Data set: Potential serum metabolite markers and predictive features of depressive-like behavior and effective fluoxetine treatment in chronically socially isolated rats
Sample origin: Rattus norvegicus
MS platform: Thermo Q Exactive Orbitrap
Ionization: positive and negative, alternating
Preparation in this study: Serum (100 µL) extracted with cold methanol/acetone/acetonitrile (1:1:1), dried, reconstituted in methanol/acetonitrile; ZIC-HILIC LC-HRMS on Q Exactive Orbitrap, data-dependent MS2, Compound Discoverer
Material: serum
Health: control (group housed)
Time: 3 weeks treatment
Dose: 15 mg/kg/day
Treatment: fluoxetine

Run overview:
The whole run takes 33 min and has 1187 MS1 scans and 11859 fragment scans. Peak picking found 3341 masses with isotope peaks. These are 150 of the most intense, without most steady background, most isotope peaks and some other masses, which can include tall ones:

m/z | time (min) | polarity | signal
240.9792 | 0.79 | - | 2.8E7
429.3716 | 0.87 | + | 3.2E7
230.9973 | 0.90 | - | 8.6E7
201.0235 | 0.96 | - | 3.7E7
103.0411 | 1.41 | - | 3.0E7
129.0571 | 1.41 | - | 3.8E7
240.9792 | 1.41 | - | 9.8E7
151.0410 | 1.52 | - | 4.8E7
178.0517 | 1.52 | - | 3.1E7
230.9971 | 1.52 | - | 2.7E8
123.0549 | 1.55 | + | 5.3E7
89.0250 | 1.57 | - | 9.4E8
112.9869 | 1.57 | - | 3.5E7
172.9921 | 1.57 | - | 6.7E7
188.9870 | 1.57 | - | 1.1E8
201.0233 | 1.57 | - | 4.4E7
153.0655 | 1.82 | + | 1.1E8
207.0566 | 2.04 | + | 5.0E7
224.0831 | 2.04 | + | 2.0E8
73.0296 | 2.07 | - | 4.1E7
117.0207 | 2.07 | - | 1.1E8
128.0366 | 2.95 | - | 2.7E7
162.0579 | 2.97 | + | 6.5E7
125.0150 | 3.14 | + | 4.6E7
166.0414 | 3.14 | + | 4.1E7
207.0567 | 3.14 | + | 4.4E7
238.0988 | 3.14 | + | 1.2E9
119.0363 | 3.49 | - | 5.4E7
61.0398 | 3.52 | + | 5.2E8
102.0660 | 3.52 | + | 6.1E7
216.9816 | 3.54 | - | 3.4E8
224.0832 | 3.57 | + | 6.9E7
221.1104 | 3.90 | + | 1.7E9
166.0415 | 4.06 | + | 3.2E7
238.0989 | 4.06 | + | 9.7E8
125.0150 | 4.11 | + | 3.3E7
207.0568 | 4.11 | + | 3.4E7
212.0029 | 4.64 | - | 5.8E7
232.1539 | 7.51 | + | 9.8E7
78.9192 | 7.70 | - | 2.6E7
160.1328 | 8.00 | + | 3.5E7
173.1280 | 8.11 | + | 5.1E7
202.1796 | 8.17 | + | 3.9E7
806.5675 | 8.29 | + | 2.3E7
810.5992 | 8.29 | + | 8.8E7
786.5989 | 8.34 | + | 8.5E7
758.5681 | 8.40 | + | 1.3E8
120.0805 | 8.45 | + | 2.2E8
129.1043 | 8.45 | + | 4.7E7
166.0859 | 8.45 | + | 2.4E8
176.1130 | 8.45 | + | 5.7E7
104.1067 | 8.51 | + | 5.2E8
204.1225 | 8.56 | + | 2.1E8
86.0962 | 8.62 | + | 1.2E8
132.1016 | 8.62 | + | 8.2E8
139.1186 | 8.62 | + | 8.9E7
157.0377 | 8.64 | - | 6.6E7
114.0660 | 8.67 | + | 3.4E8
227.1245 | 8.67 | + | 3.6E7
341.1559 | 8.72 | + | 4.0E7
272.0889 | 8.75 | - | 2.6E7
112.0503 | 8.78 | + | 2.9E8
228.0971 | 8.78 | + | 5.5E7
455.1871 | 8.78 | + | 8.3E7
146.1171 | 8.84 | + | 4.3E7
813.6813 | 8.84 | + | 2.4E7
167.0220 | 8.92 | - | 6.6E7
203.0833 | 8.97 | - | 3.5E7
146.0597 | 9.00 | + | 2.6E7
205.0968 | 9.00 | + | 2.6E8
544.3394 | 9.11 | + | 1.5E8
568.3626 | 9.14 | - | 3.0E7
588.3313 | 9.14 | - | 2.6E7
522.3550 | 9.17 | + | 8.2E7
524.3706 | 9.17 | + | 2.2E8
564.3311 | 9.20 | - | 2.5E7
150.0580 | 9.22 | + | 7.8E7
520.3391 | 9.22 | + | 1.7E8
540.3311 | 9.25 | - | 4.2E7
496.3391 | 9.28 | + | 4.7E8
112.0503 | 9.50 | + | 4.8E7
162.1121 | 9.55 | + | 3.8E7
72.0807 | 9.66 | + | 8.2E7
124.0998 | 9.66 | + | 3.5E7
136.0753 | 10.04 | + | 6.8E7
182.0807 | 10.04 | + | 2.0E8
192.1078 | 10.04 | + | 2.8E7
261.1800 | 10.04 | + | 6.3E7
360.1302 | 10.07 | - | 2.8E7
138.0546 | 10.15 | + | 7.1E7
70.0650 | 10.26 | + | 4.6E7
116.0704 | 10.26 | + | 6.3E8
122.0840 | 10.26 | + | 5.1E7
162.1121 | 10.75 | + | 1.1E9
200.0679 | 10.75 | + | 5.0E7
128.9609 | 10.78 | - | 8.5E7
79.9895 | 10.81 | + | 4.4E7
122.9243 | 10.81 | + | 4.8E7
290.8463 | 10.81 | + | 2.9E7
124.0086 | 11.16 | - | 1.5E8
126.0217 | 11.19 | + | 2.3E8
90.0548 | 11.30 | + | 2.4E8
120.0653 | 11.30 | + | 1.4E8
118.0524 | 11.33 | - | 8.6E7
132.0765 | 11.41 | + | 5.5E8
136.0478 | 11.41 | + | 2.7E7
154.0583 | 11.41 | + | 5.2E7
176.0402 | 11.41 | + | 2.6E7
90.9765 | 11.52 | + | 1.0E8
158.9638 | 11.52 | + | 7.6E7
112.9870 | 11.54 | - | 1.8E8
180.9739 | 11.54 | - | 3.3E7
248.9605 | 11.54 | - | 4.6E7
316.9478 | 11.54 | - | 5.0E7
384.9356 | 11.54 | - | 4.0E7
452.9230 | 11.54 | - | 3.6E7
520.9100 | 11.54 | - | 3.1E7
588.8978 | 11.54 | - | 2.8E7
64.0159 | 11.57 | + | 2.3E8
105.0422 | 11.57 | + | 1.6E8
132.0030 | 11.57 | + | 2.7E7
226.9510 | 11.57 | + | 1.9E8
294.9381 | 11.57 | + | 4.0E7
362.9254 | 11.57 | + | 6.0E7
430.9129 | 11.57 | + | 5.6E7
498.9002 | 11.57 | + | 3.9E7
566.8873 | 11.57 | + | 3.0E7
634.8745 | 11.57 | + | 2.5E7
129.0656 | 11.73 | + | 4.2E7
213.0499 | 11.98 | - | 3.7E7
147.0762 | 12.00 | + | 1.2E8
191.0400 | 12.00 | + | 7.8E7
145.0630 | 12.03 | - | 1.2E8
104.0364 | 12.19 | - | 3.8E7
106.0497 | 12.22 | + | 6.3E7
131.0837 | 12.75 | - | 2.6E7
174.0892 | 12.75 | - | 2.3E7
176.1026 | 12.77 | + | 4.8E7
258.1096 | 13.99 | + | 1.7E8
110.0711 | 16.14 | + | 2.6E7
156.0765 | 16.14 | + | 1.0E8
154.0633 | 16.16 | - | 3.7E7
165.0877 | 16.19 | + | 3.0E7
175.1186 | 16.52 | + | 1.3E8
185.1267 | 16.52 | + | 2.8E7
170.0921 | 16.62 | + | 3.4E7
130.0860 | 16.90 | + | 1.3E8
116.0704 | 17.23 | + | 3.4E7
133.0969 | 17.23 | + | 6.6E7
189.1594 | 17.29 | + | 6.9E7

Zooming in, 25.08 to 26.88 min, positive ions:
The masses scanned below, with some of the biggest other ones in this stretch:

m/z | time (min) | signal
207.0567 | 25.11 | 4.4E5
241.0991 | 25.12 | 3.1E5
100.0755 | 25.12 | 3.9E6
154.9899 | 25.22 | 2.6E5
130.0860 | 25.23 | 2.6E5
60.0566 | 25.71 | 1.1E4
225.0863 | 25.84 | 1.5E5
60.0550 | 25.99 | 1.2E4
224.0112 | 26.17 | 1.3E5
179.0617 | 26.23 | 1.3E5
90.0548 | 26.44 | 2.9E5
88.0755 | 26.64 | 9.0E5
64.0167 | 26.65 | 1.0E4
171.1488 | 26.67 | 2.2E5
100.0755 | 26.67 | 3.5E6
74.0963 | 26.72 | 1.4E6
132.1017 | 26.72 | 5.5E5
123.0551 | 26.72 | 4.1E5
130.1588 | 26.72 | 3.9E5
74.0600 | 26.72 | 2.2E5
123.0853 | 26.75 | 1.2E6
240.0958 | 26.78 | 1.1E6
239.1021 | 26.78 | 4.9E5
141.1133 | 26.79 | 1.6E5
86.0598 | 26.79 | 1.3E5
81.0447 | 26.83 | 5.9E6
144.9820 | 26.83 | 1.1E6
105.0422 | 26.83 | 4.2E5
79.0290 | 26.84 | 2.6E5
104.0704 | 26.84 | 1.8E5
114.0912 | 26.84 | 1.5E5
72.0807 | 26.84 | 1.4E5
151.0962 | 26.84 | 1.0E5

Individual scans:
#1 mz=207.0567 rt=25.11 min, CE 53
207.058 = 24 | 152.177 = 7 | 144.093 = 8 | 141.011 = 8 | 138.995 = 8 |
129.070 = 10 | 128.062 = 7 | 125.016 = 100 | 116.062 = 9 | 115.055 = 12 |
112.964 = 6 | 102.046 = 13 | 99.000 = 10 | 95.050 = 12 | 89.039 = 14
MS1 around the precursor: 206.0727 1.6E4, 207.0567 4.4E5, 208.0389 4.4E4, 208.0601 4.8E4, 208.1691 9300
Composition C12H12ClO+; not identified further.
Peak formulas, by exact mass: 89.039: C7H5+ | 95.050: C6H7O+ | 99.000: C5H4Cl+ | 102.046: C8H6+• | 115.055: C9H7+ | 125.016: C7H6Cl+ | 129.070: C10H9+ | 138.995: C7H4ClO+ | 141.011: C7H6ClO+ | 207.058: precursor

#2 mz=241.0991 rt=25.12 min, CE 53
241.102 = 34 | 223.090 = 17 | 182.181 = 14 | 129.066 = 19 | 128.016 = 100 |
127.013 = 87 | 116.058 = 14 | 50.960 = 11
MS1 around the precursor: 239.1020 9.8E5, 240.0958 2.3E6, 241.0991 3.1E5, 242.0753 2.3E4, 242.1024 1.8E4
Neutral losses: H2O to 223.090. Formula: undetermined. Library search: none.

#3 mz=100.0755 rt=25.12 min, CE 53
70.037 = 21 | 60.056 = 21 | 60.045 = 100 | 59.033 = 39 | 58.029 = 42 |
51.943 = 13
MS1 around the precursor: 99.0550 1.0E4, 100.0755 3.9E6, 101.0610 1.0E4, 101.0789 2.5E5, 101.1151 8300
Composition C5H10NO+; not identified further.
Peak formulas, by exact mass: 58.029: C2H4NO+ | 60.045: C2H6NO+

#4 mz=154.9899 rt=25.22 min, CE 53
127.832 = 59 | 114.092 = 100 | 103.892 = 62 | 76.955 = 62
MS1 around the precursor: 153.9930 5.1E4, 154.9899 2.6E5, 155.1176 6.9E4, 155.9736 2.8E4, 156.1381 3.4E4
Likely inorganic or metal-containing ion.

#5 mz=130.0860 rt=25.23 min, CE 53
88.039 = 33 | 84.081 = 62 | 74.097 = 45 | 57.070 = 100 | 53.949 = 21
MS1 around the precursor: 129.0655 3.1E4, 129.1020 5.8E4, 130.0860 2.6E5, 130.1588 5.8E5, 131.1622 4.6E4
Ion C6H12NO2+, likely [M+H]+ of C6H11NO2; structure open. The spectrum may be mixed.
Peak formulas, by exact mass: 57.070: C4H9+ | 74.097: C4H12N+ | 84.081: C5H10N+ | 88.039: C3H6NO2+
Structure candidates for C6H11NO2 [M+H]+, most likely first: Pipecolic acid, O=C(O)C1CCCCN1 (0.12) | something else (0.88)

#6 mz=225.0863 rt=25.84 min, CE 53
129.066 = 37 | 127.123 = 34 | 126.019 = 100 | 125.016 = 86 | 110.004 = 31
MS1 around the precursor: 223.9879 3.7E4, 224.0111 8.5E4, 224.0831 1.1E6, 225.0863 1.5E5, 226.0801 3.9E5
Composition C12H15ClNO+; not identified further. What was isolated is the M+1 isotope of that ion.

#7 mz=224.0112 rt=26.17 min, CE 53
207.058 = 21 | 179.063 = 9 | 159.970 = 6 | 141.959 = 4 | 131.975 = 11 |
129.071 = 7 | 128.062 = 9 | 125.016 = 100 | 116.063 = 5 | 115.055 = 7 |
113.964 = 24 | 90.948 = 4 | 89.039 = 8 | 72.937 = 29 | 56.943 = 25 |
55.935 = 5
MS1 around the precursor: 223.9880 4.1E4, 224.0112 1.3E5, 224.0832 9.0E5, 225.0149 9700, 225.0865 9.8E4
Formula: undetermined. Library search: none. The spectrum may be mixed.

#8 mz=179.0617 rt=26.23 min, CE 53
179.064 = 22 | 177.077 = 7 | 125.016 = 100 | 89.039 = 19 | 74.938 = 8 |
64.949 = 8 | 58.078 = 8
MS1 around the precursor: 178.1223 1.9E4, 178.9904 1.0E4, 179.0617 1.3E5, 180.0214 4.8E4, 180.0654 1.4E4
Composition C11H12Cl+; not identified further. A better scan would help confirm this.
Peak formulas, by exact mass: 89.039: C7H5+ | 125.016: C7H6Cl+ | 179.064: precursor
Structure candidates for C11H13ClO [M+H-H2O]+, most likely first: 1-(2-chlorophenyl)cyclopentan-1-ol, OC1(c2ccccc2Cl)CCCC1 (0.05) | (2-chlorophenyl)-cyclobutylmethanol, OC(c1ccccc1Cl)C1CCC1 (0.04) | 1-[(2-chlorophenyl)methyl]cyclobutan-1-ol, OC1(Cc2ccccc2Cl)CCC1 (0.03) | (4-chlorophenyl)-cyclobutylmethanol, OC(c1ccc(Cl)cc1)C1CCC1 (0.03) | something else (0.85)

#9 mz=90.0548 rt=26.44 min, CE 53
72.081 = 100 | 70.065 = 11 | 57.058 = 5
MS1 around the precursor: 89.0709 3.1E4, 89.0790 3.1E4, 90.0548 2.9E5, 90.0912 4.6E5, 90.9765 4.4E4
Composition C3H8NO2+; not identified further. Some main peaks are unassigned, so the spectrum may be mixed. The spectrum may be mixed.

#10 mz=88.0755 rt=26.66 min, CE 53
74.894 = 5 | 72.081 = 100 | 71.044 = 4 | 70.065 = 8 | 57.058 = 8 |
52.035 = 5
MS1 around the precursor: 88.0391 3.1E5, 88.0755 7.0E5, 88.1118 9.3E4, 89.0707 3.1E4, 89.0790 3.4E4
Composition C4H10NO+; not identified further.

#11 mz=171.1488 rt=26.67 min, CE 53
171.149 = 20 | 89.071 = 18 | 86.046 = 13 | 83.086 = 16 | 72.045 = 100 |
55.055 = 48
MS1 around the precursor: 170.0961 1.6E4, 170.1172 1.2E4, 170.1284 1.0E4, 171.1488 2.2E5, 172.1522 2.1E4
[M+H]+ of C9H18N2O; best candidate, uncertain: 3-Cyclohexyl-1,1-dimethylurea, CN(C)C(=O)NC1CCCCC1.
Peak formulas, by exact mass: 55.055: C4H7+ | 72.045: C3H6NO+ | 83.086: C6H11+ | 89.071: C3H9N2O+ | 171.149: precursor
Structure candidates for C9H18N2O [M+H]+, most likely first: 3-Cyclohexyl-1,1-dimethylurea, CN(C)C(=O)NC1CCCCC1 (0.52) | something else (0.48)

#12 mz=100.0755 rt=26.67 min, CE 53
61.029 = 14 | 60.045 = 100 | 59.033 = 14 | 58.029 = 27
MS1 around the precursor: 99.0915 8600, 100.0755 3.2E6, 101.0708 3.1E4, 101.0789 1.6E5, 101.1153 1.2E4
Ion formula probably C5H10NO+.
Peak formulas, by exact mass: 58.029: C2H4NO+ | 60.045: C2H6NO+

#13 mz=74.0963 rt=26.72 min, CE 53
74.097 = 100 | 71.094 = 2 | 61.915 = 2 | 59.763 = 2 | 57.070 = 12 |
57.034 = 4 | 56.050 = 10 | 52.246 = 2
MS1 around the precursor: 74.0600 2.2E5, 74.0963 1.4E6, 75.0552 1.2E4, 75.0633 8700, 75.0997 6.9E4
Composition C4H12N+; not identified further.

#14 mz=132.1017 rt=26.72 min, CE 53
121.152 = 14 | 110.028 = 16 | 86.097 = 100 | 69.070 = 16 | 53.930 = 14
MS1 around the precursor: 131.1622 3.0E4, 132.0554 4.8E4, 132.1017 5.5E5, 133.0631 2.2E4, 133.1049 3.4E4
Ion C6H14NO2+, likely [M+H]+ of C6H13NO2; structure open.
Peak formulas, by exact mass: 69.070: C5H9+ | 86.097: C5H12N+
Structure candidates for C6H13NO2 [M+H]+, most likely first: Leucine, CC(C)CC(N)C(=O)O (0.34) | Isoleucine, CCC(C)C(N)C(=O)O (0.14) | Norleucine, CCCCC(N)C(=O)O (0.09) | something else (0.43)

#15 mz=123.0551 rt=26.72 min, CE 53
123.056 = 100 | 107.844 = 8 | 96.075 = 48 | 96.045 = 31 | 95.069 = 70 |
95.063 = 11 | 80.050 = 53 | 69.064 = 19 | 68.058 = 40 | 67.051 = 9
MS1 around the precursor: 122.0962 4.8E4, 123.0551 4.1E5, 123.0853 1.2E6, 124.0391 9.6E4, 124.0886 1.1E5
Composition C6H7N2O+; not identified further. The spectrum may be mixed.

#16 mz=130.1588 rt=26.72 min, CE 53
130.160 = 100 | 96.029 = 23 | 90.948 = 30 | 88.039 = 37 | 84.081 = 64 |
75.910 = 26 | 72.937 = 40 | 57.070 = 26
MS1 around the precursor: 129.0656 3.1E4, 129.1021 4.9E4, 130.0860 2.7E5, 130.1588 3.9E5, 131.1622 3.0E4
Ion formula probably C8H20N+. Some main peaks are unassigned, so the spectrum may be mixed.

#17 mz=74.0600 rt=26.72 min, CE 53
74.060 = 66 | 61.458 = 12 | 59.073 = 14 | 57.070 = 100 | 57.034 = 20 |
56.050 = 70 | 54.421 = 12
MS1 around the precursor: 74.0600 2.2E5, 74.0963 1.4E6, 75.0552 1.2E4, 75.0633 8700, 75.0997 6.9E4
Composition C3H8NO+; not identified further. A better scan would help confirm this. The spectrum may be mixed.

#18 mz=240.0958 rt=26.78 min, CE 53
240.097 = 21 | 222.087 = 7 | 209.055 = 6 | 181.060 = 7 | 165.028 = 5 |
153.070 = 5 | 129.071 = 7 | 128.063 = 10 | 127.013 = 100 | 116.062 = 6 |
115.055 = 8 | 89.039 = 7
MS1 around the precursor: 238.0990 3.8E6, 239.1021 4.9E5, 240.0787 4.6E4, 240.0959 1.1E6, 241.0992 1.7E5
Composition C13H17ClNO+; not identified further. What was isolated is the M+2 isotope of that ion.

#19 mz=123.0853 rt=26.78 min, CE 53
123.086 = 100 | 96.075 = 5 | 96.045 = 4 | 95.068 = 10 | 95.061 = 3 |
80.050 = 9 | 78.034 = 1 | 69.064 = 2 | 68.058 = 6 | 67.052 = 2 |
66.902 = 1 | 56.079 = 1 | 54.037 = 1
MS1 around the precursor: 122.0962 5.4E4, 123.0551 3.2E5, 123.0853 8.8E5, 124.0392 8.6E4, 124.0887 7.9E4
Neutral losses: HCN to 96.075. Formula: undetermined. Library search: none.

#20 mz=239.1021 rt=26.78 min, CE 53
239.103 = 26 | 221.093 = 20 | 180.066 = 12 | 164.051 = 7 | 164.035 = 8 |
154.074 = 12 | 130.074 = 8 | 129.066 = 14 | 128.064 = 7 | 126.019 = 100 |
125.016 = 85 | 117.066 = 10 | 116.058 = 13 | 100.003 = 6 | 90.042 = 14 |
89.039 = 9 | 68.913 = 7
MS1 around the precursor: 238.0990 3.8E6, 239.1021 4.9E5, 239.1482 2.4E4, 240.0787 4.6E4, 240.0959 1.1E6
Composition C13H17ClNO+; not identified further. What was isolated is the M+1 isotope of that ion.

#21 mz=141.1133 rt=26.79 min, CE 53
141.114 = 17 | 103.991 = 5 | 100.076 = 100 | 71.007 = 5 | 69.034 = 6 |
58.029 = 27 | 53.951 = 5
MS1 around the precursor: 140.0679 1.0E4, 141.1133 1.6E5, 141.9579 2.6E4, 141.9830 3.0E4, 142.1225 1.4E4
Ion formula probably C6H13N4+. Some main peaks are unassigned, so the spectrum may be mixed.

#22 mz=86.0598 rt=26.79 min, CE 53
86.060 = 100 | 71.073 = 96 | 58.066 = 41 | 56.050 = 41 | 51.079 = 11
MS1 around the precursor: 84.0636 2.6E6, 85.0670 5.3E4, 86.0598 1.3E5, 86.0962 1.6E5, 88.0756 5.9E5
Ion C4H8NO+, likely [M+H]+ of C4H7NO; structure open. The spectrum may be mixed.

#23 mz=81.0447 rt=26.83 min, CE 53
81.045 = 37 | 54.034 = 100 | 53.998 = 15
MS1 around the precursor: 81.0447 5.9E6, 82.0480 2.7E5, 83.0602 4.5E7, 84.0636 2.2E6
Ion formula probably C4H5N2+.
Peak formulas, by exact mass: 54.034: C3H4N+ | 81.045: precursor
Structure candidates for C4H4N2 [M+H]+, most likely first: Pyrimidine, c1cncnc1 (0.37) | Pyrazine, c1cnccn1 (0.04) | something else (0.59)

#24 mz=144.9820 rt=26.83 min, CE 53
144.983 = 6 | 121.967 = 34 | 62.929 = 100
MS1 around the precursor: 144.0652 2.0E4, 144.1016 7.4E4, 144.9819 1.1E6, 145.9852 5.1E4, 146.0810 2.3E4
Likely inorganic or metal-containing ion.

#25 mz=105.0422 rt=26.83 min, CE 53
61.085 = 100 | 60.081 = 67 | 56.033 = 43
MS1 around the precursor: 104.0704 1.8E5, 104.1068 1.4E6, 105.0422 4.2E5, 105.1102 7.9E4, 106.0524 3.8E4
Composition C4H6N2Na+; not identified further. Another ion of the same compound would help confirm this.

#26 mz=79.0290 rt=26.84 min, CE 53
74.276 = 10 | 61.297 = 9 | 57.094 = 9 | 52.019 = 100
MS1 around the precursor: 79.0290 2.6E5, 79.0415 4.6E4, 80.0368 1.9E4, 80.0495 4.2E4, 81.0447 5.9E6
Ion C4H3N2+, likely [M+H]+ of C4H2N2; structure open. A better scan would help confirm this.
Peak formulas, by exact mass: 52.019: C3H2N+

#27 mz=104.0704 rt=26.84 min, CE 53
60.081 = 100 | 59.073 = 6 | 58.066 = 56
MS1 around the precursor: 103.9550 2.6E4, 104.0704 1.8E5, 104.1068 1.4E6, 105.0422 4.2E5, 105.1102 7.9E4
Ion C4H10NO2+, likely [M+H]+ of C4H9NO2; structure open. The spectrum may be mixed.
Peak formulas, by exact mass: 58.066: C3H8N+ | 60.081: C3H10N+

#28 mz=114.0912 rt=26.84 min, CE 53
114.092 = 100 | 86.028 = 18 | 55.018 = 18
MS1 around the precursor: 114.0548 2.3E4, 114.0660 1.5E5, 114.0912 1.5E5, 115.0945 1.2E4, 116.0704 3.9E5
Composition C6H12NO+; not identified further. A better scan would help confirm this. The spectrum may be mixed.
Peak formulas, by exact mass: 55.018: C3H3O+ | 114.092: precursor

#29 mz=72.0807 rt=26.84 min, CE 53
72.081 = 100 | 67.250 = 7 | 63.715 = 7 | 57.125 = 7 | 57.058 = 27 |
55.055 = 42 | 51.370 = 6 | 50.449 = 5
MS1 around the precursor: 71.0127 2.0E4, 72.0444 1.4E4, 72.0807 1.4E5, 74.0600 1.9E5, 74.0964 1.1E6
Ion C4H10N+, likely [M+H]+ of C4H9N; structure open. A better scan would help confirm this.
Peak formulas, by exact mass: 55.055: C4H7+ | 72.081: precursor
Structure candidates, most likely first: Pyrrolidine, C1CCNC1 as [M+H]+ (0.38) | 1-amino-2-methylpropan-2-ol, CC(C)(O)CN as [M+H-H2O]+ (0.05) | something else (0.57)

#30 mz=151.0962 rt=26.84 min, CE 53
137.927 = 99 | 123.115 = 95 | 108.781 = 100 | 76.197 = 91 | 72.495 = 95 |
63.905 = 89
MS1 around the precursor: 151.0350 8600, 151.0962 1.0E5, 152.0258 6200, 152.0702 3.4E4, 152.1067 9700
Ion C6H15O4+, likely [M+H]+ of C6H14O4; structure open. Some main peaks are unassigned, so the spectrum may be mixed.

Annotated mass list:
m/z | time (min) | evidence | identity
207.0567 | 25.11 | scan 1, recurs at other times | C12H12ClO+ (perhaps background, or a peak's tail)
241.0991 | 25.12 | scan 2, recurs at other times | not assigned (perhaps background, or a peak's tail)
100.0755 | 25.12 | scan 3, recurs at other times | C5H10NO+ (perhaps background, or a peak's tail)
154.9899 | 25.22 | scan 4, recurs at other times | probably an inorganic or metal-containing ion (perhaps background, or a peak's tail)
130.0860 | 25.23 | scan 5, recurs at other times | probably C6H11NO2 [M+H]+ (the spectrum may be mixed) (perhaps background, or a peak's tail)
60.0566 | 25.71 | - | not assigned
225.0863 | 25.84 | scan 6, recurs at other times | perhaps an isotope peak of C12H15ClNO+ (perhaps background, or a peak's tail)
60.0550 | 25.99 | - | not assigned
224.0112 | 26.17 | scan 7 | not assigned
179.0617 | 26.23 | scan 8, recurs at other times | probably C11H12Cl+ (perhaps background, or a peak's tail)
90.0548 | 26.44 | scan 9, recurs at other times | probably C3H8NO2+ (the spectrum may be mixed) (perhaps background, or a peak's tail)
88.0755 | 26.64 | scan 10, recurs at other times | probably C4H10NO+ (perhaps background, or a peak's tail)
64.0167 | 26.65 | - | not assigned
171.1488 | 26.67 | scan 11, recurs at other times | tentatively 3-Cyclohexyl-1,1-dimethylurea, C9H18N2O [M+H]+ (perhaps background, or a peak's tail)
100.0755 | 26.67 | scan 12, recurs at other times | tentatively C5H10NO+ (perhaps background, or a peak's tail)
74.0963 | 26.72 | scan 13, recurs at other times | probably C4H12N+ (perhaps background, or a peak's tail)
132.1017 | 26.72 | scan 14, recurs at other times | probably C6H13NO2 [M+H]+ (perhaps background, or a peak's tail)
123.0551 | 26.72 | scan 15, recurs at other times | probably C6H7N2O+ (the spectrum may be mixed) (perhaps background, or a peak's tail)
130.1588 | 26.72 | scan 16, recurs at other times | tentatively C8H20N+ (the spectrum may be mixed) (perhaps background, or a peak's tail)
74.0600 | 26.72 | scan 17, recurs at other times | probably C3H8NO+ (the spectrum may be mixed) (perhaps background, or a peak's tail)
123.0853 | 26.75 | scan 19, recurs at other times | not assigned (perhaps background, or a peak's tail)
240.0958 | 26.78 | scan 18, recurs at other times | perhaps an isotope peak of C13H17ClNO+ (perhaps background, or a peak's tail)
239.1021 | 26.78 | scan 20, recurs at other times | perhaps an isotope peak of C13H17ClNO+ (perhaps background, or a peak's tail)
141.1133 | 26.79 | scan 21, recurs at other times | tentatively C6H13N4+ (the spectrum may be mixed) (perhaps background, or a peak's tail)
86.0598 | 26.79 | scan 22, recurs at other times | probably C4H7NO [M+H]+ (the spectrum may be mixed) (perhaps background, or a peak's tail)
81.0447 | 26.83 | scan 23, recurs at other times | tentatively C4H5N2+ (perhaps background, or a peak's tail)
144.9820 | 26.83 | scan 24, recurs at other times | probably an inorganic or metal-containing ion (perhaps background, or a peak's tail)
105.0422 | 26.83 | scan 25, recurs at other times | probably C4H6N2Na+ (perhaps background, or a peak's tail)
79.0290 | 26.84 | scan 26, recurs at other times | probably C4H2N2 [M+H]+ (perhaps background, or a peak's tail)
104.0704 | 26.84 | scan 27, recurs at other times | probably C4H9NO2 [M+H]+ (the spectrum may be mixed) (perhaps background, or a peak's tail)
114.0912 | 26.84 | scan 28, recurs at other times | probably C6H12NO+ (the spectrum may be mixed) (perhaps background, or a peak's tail)
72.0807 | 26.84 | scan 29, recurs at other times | probably C4H9N [M+H]+ (perhaps background, or a peak's tail)
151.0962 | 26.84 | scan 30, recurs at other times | probably C6H14O4 [M+H]+ (the spectrum may be mixed) (perhaps background, or a peak's tail)